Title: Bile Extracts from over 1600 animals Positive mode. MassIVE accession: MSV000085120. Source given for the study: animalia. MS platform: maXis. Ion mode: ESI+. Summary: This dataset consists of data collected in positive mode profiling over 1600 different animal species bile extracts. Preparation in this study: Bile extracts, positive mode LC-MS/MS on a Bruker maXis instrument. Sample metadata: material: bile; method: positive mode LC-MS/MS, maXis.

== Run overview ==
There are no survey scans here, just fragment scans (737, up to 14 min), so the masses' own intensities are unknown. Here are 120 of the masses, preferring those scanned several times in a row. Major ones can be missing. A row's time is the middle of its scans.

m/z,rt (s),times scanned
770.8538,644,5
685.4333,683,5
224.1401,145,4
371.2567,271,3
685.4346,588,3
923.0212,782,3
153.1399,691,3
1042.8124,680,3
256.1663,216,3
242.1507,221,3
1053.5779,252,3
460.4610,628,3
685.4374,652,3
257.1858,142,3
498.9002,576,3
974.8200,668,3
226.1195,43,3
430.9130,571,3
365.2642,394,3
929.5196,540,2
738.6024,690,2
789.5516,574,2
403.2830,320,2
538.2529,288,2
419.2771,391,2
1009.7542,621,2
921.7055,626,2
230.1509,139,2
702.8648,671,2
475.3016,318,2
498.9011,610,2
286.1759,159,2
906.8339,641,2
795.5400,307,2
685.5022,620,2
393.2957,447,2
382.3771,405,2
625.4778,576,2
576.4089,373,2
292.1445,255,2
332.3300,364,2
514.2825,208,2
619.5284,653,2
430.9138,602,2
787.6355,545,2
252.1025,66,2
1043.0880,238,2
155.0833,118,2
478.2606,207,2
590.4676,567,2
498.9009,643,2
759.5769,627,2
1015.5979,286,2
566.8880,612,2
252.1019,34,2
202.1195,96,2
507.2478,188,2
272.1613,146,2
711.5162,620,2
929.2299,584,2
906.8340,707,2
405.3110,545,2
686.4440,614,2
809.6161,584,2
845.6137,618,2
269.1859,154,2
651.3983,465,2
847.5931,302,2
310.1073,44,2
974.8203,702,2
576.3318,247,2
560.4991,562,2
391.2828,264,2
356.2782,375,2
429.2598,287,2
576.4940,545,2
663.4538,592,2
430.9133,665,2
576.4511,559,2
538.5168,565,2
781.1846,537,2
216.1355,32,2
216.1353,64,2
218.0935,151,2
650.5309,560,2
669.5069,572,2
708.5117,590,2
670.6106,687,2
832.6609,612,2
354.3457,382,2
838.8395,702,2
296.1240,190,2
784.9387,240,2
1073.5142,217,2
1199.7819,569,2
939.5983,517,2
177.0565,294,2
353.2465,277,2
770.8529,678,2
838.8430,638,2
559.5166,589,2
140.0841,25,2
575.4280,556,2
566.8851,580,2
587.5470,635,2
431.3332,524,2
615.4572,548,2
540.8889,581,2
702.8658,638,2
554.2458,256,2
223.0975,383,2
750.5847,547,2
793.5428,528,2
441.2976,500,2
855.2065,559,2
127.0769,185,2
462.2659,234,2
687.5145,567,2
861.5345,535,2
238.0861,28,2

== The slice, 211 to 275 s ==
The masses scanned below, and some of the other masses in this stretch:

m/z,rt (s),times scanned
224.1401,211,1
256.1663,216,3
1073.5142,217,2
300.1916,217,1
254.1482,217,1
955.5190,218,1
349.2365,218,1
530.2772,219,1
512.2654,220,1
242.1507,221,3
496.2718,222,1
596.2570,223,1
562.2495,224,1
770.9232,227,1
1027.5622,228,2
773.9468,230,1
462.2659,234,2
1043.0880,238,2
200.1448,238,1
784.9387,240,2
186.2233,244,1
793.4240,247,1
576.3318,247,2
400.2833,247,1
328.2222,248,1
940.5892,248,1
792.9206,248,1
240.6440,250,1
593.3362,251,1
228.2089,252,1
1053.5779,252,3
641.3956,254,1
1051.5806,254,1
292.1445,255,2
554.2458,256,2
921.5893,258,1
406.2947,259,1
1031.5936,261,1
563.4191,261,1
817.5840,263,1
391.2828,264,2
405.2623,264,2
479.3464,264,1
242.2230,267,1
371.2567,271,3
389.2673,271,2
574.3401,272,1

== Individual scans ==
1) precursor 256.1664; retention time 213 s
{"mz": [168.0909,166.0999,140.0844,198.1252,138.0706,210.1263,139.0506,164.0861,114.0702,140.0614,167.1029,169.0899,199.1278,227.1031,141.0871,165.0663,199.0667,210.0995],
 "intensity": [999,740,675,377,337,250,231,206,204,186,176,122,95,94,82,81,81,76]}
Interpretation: Precursor loses C2H6O to 210.1263. Formula candidates: C10H27NO4P+ 0.17.

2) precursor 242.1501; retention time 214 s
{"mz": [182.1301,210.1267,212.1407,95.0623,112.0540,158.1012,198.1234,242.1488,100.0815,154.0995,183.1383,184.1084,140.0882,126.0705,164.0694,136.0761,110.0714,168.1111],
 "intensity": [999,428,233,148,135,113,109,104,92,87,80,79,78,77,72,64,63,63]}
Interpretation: Precursor loses CH2O to 212.1407, CH4O to 210.1267, C2H4O2 to 182.1301. Fragments with one fitting formula: 95.0623 C5H7N2+.

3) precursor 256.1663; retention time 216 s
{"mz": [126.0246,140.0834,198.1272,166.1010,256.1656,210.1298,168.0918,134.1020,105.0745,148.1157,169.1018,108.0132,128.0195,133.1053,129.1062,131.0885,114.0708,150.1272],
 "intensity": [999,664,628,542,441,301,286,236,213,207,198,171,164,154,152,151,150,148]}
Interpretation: Formula candidates: C10H27NO4P+ 0.19.

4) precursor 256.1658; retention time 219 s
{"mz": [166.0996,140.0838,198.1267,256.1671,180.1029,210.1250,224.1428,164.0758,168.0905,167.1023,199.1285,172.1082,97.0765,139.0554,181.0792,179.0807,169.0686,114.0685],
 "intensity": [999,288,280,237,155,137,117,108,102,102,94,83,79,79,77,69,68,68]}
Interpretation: Precursor loses C2H6O to 210.1250. Fragments with one fitting formula: 97.0765 C5H9N2+. Formula candidates: C12H22N3O3+ 0.19.

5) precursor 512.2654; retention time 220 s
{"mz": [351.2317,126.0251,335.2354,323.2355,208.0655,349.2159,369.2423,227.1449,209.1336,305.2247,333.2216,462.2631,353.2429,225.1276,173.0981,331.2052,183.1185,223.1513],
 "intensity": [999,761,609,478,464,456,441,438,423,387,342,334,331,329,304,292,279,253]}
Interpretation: Ion formula C26H42NO7S+; adduct and structure open. Confidence 0.99.
Peak formulas, by exact mass: m/z 369.2423 C24H33O3+ | m/z 351.2317 C24H31O2+ | m/z 349.2159 C24H29O2+ | m/z 335.2354 C24H31O+ | m/z 333.2216 C24H29O+ | m/z 331.2052 C24H27O+ | m/z 323.2355 C23H31O+ | m/z 305.2247 C23H29+ | m/z 225.1276 C16H17O+ | m/z 223.1513 C14H23S+ | m/z 209.1336 C16H17+ | m/z 208.0655 C7H14NO4S+ | m/z 183.1185 C14H15+ | m/z 173.0981 C12H13O+

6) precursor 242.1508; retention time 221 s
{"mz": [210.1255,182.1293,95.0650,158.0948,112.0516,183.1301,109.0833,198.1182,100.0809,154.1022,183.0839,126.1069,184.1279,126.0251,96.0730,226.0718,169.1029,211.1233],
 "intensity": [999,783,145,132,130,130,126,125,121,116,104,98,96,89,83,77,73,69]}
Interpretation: Precursor loses CH4O to 210.1255, C2H4O2 to 182.1293.

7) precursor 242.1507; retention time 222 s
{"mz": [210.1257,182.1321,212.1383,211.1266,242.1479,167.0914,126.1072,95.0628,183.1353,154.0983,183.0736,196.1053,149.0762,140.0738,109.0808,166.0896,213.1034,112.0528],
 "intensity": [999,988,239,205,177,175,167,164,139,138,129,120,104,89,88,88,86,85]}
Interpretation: Precursor loses CH4O to 210.1257, C2H4O2 to 182.1321.

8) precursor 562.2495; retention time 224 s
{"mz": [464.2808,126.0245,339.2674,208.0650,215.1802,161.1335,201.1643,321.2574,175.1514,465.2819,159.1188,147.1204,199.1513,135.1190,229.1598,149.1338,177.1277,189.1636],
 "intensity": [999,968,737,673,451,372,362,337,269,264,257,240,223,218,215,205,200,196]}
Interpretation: C26H45NO9S2, [M+H-H2O]+, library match (level 2). SMILES OS(=O)(=O)OC1CCC2(C)C(CCC3C2CC(O)C2(C)C(C(C)CCC(=O)NCCS(=O)(=O)O)CCC32)C1 A positional isomer or stereoisomer could give the same spectrum.
Peak formulas, by exact mass: m/z 339.2674 C24H35O+ | m/z 321.2574 C24H33+ | m/z 229.1598 C16H21O+ | m/z 215.1802 C16H23+ | m/z 208.0650 C7H14NO4S+ from *C(C)CCC(=O)NCCS(=O)(=O)O | m/z 201.1643 C15H21+ | m/z 199.1513 C12H23S+ | m/z 189.1636 C14H21+ | m/z 177.1277 C12H17O+ | m/z 175.1514 C10H23S+ | m/z 161.1335 C12H17+ | m/z 159.1188 C12H15+ | m/z 149.1338 C11H17+ | m/z 147.1204 C8H19S+ | m/z 135.1190 C10H15+

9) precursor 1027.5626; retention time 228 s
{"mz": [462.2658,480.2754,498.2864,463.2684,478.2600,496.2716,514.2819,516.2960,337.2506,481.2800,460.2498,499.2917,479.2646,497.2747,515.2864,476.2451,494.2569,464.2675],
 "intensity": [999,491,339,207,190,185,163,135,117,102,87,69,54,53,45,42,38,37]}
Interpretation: Tentative composition C52H87N2O14S2+. Confidence 0.62.

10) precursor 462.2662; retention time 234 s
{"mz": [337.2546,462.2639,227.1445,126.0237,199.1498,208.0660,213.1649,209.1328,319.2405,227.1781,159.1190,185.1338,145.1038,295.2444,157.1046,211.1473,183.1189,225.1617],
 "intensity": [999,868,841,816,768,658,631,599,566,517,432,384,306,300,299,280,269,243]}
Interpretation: Tentative composition C26H40NO4S+. Confidence 0.64.
Peak formulas, by exact mass: m/z 462.2639 C26H40NO4S+ (precursor) | m/z 319.2405 C24H31+ | m/z 227.1781 C17H23+ | m/z 227.1445 C16H19O+ | m/z 213.1649 C16H21+ | m/z 211.1473 C16H19+ | m/z 209.1328 C16H17+ | m/z 208.0660 C7H14NO4S+ | m/z 199.1498 C15H19+ | m/z 185.1338 C14H17+ | m/z 157.1046 C9H17S+ | m/z 145.1038 C8H17S+ | m/z 126.0237 C2H8NO3S+

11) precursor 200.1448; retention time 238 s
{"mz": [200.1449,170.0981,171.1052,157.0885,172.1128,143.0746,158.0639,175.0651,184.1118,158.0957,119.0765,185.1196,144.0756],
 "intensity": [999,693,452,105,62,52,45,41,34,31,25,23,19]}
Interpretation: Likely formula C14H17N ([M+H]+, ion C14H18N+). Confidence 0.98. Likely class: Quinolines and derivatives.
Peak formulas, by exact mass: m/z 184.1118 C13H14N+ (loss of CH4) | m/z 172.1128 C12H14N+ (loss of C2H4) | m/z 170.0981 C12H12N+ (loss of C2H6) | m/z 158.0957 C11H12N+ (loss of C3H6)

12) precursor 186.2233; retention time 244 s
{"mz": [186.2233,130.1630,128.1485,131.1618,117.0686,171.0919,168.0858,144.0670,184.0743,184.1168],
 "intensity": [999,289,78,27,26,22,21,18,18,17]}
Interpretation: Tentative composition C12H28N+. This scan alone may not settle the call.

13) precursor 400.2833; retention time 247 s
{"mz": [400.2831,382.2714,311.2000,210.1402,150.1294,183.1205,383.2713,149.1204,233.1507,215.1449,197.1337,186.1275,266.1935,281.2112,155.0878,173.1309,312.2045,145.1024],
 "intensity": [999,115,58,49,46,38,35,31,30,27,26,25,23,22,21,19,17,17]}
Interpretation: Tentative composition C25H38NO3+. Confidence 0.79.
Peak formulas, by exact mass: m/z 400.2831 C25H38NO3+ (precursor) | m/z 382.2714 C25H36NO2+ (loss of H2O) | m/z 311.2000 C21H27O2+ (loss of C4H11NO) | m/z 281.2112 C17H29O3+ | m/z 266.1935 C19H24N+ | m/z 215.1449 C15H19O+ | m/z 197.1337 C15H17+ | m/z 186.1275 C13H16N+ | m/z 150.1294 C10H16N+ | m/z 145.1024 C11H13+
Ranked candidates for C25H37NO3 [M+H]+: CC12CCC3C(C(=O)C(CO)C4CC(C=CC5CNC5)CCC43C)C1CCC2=O: 0.15 | CC12CCC3C(C(=O)C(CO)C4CC(=CCC5CNC5)CCC43C)C1CCC2=O: 0.15 | CC12CCC3C(C(=O)C(CO)C4CC(=CCC5CCN5)CCC43C)C1CCC2=O: 0.12 | something else: 0.58

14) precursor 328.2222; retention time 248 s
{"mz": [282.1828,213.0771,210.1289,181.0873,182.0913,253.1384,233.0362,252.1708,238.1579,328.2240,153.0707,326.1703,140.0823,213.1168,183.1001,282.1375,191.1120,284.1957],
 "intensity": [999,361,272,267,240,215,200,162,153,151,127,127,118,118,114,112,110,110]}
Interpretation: Tentative composition C19H31NNaO2+. This ion alone may not settle the call.

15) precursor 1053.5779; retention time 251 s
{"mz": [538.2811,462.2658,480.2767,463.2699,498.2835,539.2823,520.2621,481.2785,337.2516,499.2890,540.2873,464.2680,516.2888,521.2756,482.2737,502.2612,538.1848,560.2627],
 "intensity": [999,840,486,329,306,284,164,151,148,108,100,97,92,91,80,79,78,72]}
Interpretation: Ion formula C52H90N2NaO14S2+; adduct and structure open. Confidence 1.00.

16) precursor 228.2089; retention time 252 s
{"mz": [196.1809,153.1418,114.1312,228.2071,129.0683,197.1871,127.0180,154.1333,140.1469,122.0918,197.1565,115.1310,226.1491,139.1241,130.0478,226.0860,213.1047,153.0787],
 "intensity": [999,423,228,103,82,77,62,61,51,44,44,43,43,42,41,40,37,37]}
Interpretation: Likely formula C12H25N3O ([M+H]+, ion C12H26N3O+). This scan alone may not settle the call. Confidence 0.87.
Peak formulas, by exact mass: m/z 228.2071 C12H26N3O+ (precursor) | m/z 196.1809 C11H22N3+ (loss of CH4O) | m/z 154.1333 C8H16N3+ (loss of C4H10O) | m/z 139.1241 C8H15N2+ (loss of C4H11NO)
Ranked candidates for C12H25N3O [M+H]+: CN=C(NCCOC)N1CC(C)CC(C)C1: 0.36 | something else: 0.64

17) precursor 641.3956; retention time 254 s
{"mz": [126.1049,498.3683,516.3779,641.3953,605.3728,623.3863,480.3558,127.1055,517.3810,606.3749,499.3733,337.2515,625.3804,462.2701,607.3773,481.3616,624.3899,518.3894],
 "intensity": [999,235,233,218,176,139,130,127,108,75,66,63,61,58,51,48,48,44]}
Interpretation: Precursor loses H2O to 623.3863. Formula candidates: C41H51F2N2O2+ 0.75; C40H53N2O5+ 0.24. If right, neutral C41H50F2N2O2, [M+H]+. Assuming C41H51F2N2O2+: fragments: 623.3863 C41H49F2N2O+, 605.3728 C41H47F2N2+.

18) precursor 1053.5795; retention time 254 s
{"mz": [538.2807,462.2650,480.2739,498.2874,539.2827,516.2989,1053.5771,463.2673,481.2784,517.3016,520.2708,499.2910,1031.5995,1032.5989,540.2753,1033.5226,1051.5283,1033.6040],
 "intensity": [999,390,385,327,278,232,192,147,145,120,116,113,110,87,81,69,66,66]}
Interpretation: Ion formula C52H90N2NaO14S2+; adduct and structure open. Confidence 1.00. Likely class: Steroids and steroid derivatives.

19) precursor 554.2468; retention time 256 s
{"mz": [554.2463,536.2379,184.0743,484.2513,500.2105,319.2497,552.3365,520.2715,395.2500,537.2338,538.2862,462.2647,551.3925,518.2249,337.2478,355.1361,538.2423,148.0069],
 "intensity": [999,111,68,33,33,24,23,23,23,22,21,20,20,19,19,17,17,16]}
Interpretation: Precursor loses H2O to 536.2379, 2 H2O to 518.2249.

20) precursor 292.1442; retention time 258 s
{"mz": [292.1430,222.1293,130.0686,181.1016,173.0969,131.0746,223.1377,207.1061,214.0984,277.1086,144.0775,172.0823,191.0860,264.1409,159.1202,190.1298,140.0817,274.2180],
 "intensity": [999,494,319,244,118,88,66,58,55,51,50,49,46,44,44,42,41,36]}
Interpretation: Precursor loses C6H6 to 214.0984.

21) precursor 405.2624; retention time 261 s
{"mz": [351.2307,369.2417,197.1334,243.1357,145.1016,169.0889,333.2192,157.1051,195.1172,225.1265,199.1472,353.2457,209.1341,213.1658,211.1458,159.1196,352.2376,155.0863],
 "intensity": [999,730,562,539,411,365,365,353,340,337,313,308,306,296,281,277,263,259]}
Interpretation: Ion formula C24H37O5+; adduct and structure open.

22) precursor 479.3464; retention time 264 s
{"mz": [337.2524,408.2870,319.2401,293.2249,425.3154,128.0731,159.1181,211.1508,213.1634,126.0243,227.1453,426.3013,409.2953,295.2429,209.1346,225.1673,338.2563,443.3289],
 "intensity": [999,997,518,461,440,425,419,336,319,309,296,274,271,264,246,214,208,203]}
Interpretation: Tentative composition C27H47N2O5+. Confidence 0.61.
Peak formulas, by exact mass: m/z 443.3289 C27H43N2O3+ (loss of 2 H2O) | m/z 426.3013 C27H40NO3+ (loss of 2 H2O + NH3) | m/z 425.3154 C27H41N2O2+ (loss of 3 H2O) | m/z 409.2953 C24H41O5+ (loss of C3H6N2) | m/z 293.2249 C17H29N2O2+ | m/z 227.1453 C16H19O+ | m/z 213.1634 C16H21+ | m/z 211.1508 C16H19+ | m/z 209.1346 C16H17+ | m/z 159.1181 C12H15+
Ranked candidates: COC(=O)CCC(C)C1CCC2C3C(O)CC4CC(NC(=O)CN)CCC4(C)C3CC(O)C12C as [M+H]+: 0.07 | CC(CCC(=O)NCCC(N)=O)C1CCC2C3C(O)CC4CC(O)CCC4(C)C3CC(O)C12C as [M+H]+ (in silico): 0.06 | CC(CCC(=O)OCCC#N)C1CCC2C3C(O)CC4CC(O)CCC4(C)C3CC(O)C12C as [M+NH4]+: 0.06 | CC(C#N)OC(=O)CCC(C)C1CCC2C3C(O)CC4CC(O)CCC4(C)C3CC(O)C12C as [M+NH4]+: 0.04 | something else: 0.77

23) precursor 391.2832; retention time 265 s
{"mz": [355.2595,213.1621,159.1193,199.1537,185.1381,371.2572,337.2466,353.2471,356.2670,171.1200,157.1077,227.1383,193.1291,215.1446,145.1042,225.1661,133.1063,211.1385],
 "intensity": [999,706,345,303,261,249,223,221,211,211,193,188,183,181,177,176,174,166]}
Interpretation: Ion formula C24H39O4+; adduct and structure open. Much of the strong signal is not assigned to this ion.

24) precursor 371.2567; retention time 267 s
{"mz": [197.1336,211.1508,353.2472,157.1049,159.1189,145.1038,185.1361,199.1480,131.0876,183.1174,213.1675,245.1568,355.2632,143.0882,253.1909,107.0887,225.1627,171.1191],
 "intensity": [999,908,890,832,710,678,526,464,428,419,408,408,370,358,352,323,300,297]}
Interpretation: Ion formula C24H35O3+; adduct and structure open. Confidence 1.00.
Peak formulas, by exact mass: m/z 353.2472 C24H33O2+ (loss of H2O) | m/z 245.1568 C16H21O2+ | m/z 225.1627 C17H21+ | m/z 211.1508 C16H19+ | m/z 199.1480 C15H19+ | m/z 197.1336 C15H17+ | m/z 183.1174 C14H15+ | m/z 171.1191 C13H15+ | m/z 159.1189 C12H15+ | m/z 131.0876 C10H11+

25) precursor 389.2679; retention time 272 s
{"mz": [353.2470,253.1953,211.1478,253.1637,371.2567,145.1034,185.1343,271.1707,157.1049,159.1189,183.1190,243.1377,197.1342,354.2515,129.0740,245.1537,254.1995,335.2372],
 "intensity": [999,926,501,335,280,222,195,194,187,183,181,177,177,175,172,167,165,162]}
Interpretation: Ion formula C24H37O4+; adduct and structure open. Confidence 1.00.
Peak formulas, by exact mass: m/z 371.2567 C24H35O3+ (loss of H2O) | m/z 353.2470 C24H33O2+ (loss of 2 H2O) | m/z 335.2372 C24H31O+ (loss of 3 H2O) | m/z 271.1707 C18H23O2+ | m/z 253.1953 C19H25+ | m/z 245.1537 C16H21O2+ | m/z 243.1377 C16H19O2+ | m/z 211.1478 C16H19+ | m/z 197.1342 C15H17+ | m/z 185.1343 C14H17+ | m/z 183.1190 C14H15+ | m/z 159.1189 C12H15+ | m/z 145.1034 C11H13+

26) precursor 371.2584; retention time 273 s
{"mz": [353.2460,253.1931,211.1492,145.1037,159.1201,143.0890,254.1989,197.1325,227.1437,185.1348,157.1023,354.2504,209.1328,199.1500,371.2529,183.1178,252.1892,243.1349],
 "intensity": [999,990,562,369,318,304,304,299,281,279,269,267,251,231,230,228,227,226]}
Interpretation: Likely formula C24H38O5 ([M+H-2H2O]+, ion C24H35O3+).

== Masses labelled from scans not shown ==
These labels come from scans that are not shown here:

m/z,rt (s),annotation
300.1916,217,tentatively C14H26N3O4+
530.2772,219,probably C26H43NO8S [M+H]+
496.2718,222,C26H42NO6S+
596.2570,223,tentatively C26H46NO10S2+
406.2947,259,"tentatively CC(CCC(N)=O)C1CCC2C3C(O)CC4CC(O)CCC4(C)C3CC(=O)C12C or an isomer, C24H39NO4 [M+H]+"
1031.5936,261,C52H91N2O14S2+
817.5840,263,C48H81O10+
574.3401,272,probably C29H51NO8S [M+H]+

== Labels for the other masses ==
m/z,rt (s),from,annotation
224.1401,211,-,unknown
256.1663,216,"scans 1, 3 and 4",unknown
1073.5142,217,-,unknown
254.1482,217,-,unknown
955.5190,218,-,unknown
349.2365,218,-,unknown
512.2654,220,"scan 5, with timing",probably [M+H-H2O]+ of the molecule that gives 530.2772 (C26H43NO8S)
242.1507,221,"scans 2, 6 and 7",unknown
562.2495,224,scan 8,"putatively CC(CCC(=O)NCCS(=O)(=O)O)C1CCC2C3CCC4CC(OS(=O)(=O)O)CCC4(C)C3CC(O)C12C, C26H45NO9S2 [M+H-H2O]+"
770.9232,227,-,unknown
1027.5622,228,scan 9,tentatively C52H87N2O14S2+
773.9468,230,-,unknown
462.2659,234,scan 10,tentatively C26H40NO4S+
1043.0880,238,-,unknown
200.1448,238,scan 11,probably C14H17N [M+H]+
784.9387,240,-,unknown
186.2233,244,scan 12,tentatively C12H28N+
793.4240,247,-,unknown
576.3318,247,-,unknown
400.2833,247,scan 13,tentatively C25H38NO3+
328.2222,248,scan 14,tentatively C19H31NNaO2+
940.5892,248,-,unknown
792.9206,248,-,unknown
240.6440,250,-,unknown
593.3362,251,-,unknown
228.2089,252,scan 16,probably C12H25N3O [M+H]+
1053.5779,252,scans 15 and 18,C52H90N2NaO14S2+
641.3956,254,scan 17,unknown
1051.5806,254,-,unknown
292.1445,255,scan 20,unknown
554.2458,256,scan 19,unknown
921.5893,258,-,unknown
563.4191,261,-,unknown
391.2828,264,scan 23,probably C24H39O4+ (the spectrum may be mixed)
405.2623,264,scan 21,probably C24H37O5+
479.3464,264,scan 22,tentatively C27H47N2O5+
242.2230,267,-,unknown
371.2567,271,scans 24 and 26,probably C24H38O5 [M+H-2H2O]+
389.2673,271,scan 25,C24H37O4+

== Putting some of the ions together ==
- At 219 s, 2 masses probably come from one molecule, C26H43NO8S: 530.2772 [M+H]+ and 512.2654 [M+H-H2O]+.